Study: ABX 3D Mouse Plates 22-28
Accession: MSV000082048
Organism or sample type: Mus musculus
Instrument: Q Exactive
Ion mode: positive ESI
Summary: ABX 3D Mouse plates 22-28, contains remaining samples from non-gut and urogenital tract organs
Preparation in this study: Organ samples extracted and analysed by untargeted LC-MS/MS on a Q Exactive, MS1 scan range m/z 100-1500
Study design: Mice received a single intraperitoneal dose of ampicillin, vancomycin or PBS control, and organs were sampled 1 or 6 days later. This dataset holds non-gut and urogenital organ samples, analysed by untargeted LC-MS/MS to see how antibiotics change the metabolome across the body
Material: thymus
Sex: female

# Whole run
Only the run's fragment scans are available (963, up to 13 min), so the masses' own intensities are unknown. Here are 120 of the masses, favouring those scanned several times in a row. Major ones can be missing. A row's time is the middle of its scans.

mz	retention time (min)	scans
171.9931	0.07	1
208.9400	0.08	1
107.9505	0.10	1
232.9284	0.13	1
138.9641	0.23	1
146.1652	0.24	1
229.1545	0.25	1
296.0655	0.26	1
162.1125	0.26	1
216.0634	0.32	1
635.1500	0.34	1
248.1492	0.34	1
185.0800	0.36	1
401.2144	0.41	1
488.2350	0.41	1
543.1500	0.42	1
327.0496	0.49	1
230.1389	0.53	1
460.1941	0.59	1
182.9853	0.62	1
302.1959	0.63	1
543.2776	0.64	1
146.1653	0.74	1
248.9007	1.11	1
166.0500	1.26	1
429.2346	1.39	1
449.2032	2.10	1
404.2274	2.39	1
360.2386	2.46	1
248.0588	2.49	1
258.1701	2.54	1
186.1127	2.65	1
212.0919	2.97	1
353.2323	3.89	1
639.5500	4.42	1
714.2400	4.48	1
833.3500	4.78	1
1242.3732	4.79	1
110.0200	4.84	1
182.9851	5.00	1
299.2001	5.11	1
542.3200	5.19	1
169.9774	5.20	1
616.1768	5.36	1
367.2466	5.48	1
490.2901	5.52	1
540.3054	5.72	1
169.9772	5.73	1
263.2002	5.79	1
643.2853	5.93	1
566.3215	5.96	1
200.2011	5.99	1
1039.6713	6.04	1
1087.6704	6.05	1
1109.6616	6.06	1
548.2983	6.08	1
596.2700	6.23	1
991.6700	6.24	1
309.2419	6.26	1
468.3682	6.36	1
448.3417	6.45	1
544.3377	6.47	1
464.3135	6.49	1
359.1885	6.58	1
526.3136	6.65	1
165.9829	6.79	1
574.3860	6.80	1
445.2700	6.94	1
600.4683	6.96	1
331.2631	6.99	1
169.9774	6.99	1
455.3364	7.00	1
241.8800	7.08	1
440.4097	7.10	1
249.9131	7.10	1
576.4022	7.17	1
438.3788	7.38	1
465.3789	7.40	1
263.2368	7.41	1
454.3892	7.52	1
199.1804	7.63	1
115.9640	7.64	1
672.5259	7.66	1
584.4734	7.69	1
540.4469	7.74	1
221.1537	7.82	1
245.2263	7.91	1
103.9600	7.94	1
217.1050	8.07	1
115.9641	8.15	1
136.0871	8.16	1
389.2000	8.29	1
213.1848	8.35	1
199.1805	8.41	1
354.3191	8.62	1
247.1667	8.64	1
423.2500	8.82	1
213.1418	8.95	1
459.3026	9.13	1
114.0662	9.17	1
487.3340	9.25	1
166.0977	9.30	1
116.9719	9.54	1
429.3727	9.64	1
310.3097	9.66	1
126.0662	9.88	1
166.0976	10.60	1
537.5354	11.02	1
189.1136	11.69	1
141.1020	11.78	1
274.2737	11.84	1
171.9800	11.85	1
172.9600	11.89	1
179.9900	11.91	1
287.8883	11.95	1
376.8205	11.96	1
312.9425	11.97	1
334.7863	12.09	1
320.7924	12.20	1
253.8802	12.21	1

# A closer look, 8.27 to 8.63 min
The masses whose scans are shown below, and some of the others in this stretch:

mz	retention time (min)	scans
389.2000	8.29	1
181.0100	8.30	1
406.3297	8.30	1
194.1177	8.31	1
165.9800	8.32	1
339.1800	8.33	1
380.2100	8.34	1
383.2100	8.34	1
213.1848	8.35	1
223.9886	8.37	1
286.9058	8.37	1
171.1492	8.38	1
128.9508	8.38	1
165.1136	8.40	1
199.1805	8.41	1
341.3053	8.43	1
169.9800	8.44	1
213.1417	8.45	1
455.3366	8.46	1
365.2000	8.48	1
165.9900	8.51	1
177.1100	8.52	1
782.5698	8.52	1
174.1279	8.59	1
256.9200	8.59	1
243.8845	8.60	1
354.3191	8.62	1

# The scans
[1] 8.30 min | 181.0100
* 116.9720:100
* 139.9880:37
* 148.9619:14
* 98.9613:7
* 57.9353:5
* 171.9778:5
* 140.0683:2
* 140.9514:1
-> Likely inorganic or metal-containing ion.

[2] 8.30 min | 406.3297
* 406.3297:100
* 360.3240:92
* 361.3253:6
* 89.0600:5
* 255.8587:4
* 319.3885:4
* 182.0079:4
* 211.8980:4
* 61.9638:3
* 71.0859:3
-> Composition C23H45NNaO3+; not identified further. This scan alone may not settle the call.
Annotated peaks:
  360.3240 = C22H43NNaO+
  406.3297 = C23H45NNaO3+ (precursor)

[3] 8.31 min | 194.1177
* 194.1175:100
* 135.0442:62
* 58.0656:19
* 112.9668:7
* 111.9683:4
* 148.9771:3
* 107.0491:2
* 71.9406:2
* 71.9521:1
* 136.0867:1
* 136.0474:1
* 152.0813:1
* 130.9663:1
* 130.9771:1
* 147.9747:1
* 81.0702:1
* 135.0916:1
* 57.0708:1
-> Composition C11H16NO2+; not identified further. This scan alone may not settle the call.
Annotated peaks:
  58.0656 = C3H8N+
  107.0491 = C7H7O+
  135.0442 = C8H7O2+
  194.1175 = C11H16NO2+ (precursor)
Structure candidates for C11H16NO2 [M]+, most likely first:
  (4-carboxyphenyl)methyl-trimethylazanium, C[N+](C)(C)Cc1ccc(C(=O)O)cc1: 0.47
  not listed: 0.53

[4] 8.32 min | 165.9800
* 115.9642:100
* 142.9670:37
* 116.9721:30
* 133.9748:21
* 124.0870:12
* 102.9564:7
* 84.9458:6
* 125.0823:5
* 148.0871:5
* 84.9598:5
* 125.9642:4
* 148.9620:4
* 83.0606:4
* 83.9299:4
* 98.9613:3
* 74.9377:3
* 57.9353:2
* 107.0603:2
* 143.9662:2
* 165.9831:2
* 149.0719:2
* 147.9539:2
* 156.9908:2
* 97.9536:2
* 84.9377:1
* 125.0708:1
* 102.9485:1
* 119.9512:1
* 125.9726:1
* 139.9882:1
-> Likely inorganic or metal-containing ion.

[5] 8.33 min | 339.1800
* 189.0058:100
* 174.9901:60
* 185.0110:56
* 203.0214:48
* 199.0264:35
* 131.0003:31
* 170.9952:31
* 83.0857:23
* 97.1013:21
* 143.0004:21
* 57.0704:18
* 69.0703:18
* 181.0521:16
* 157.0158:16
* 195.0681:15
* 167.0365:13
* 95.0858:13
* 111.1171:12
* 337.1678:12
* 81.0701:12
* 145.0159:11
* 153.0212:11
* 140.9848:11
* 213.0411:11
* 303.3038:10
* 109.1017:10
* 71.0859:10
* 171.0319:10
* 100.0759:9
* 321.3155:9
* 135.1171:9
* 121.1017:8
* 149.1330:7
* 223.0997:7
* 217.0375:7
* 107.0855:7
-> Best ion formula, uncertain: C18H27O6+. The call may need more than this one scan. Some main peaks are unassigned, so the spectrum may be mixed.

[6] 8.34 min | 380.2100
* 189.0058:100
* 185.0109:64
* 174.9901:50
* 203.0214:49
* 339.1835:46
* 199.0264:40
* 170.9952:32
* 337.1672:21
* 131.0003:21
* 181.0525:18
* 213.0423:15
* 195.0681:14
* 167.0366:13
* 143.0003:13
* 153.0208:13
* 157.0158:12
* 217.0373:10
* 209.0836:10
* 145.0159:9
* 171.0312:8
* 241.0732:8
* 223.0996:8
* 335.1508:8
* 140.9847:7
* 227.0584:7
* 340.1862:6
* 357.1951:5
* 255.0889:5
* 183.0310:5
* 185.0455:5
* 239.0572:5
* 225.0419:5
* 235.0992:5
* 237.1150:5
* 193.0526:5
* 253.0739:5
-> Likely metal adduct ion.

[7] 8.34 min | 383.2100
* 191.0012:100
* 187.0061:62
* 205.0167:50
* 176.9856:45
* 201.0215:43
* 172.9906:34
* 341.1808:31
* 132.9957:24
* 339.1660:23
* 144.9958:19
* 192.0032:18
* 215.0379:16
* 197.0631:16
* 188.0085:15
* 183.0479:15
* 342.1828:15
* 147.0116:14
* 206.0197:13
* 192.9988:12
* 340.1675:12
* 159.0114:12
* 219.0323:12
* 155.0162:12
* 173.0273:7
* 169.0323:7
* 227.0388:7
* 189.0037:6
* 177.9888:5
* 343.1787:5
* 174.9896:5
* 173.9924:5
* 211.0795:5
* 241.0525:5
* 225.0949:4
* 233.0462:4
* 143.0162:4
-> Formula candidates: C17H35O7S+ 0.20. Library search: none.

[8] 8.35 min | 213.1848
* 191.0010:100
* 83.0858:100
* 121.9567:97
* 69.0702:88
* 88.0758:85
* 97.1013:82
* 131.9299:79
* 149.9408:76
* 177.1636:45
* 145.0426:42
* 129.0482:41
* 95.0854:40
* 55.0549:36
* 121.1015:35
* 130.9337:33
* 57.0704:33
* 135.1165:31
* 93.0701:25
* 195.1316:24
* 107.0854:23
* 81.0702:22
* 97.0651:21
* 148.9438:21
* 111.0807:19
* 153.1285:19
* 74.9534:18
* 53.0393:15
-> C13H25O2+; most likely C13H24O2 as [M+H]+. No structure assigned.

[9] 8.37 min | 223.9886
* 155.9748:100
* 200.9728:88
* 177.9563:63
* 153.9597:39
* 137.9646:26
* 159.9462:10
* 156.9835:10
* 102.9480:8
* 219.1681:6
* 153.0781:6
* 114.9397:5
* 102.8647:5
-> Likely inorganic or metal-containing ion.

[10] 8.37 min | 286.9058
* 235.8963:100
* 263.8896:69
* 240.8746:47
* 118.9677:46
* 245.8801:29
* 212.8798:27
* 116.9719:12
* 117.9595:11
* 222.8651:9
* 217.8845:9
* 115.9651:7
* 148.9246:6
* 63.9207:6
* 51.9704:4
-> Likely inorganic or metal-containing ion.

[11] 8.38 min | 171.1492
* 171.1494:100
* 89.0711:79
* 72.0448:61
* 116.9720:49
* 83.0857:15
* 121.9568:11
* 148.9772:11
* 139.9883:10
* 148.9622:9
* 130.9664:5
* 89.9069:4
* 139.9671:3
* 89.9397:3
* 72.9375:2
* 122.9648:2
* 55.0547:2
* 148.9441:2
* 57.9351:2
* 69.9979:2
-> Tentatively 3-Cyclohexyl-1,1-dimethylurea, CN(C)C(=O)NC1CCCCC1 (C9H18N2O, [M+H]+).
Annotated peaks:
  72.0448 = C3H6NO+
  83.0857 = C6H11+
  89.0711 = C3H9N2O+
  171.1494 = C9H19N2O+ (precursor)
Structure candidates for C9H18N2O [M+H]+, most likely first:
  3-Cyclohexyl-1,1-dimethylurea, CN(C)C(=O)NC1CCCCC1: 0.57
  not listed: 0.43

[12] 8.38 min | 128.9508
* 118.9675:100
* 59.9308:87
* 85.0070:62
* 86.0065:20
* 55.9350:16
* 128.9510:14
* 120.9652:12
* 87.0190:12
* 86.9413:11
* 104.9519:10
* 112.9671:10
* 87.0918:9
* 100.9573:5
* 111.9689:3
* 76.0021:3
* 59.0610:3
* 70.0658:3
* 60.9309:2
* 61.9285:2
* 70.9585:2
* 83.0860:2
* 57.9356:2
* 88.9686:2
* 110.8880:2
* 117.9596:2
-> Likely inorganic or metal-containing ion.

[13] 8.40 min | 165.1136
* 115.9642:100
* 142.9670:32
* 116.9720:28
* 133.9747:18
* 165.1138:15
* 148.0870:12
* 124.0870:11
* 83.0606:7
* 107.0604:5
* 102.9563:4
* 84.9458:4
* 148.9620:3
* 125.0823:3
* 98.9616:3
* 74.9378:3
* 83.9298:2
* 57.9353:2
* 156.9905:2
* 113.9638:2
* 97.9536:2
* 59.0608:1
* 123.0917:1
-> Composition C8H13N4+; not identified further. This scan alone may not settle the call. Some main peaks are unassigned, so the spectrum may be mixed.

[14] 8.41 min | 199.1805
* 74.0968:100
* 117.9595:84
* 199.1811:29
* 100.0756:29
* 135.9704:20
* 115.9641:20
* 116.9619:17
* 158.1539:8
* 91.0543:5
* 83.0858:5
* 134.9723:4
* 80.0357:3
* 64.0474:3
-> C11H23N2O+; most likely C11H22N2O as [M+H]+. No structure assigned.

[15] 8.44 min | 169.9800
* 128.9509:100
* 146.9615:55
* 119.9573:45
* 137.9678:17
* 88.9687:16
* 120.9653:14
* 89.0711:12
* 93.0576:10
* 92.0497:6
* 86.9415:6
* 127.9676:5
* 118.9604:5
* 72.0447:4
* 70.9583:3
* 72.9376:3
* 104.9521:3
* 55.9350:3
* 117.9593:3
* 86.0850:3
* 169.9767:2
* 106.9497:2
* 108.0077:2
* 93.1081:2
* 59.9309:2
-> Likely inorganic or metal-containing ion.

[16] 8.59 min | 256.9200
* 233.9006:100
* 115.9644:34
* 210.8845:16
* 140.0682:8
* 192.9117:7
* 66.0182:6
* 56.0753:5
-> Likely inorganic or metal-containing ion.

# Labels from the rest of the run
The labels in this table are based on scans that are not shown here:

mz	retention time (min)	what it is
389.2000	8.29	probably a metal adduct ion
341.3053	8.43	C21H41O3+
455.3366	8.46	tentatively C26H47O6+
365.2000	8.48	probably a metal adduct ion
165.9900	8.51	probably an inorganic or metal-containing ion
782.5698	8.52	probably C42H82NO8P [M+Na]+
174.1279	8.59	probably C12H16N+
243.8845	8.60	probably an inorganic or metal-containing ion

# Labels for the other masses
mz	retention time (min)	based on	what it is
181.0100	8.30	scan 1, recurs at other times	probably an inorganic or metal-containing ion (perhaps background, or a peak's tail)
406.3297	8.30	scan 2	probably C23H45NNaO3+
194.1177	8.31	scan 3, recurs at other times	probably C11H16NO2+ (perhaps background, or a peak's tail)
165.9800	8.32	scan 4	probably an inorganic or metal-containing ion
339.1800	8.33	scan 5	tentatively C18H27O6+ (the spectrum may be mixed)
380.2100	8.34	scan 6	probably a metal adduct ion
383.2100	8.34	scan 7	unknown
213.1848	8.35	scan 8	probably C13H24O2 [M+H]+
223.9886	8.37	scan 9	probably an inorganic or metal-containing ion
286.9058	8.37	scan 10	probably an inorganic or metal-containing ion
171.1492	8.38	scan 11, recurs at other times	tentatively 3-Cyclohexyl-1,1-dimethylurea, C9H18N2O [M+H]+ (perhaps background, or a peak's tail)
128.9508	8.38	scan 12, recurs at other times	probably an inorganic or metal-containing ion (perhaps background, or a peak's tail)
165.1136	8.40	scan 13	probably C8H13N4+ (the spectrum may be mixed)
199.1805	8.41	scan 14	probably C11H22N2O [M+H]+
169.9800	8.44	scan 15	probably an inorganic or metal-containing ion
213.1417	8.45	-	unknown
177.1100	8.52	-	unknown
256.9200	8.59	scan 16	probably an inorganic or metal-containing ion
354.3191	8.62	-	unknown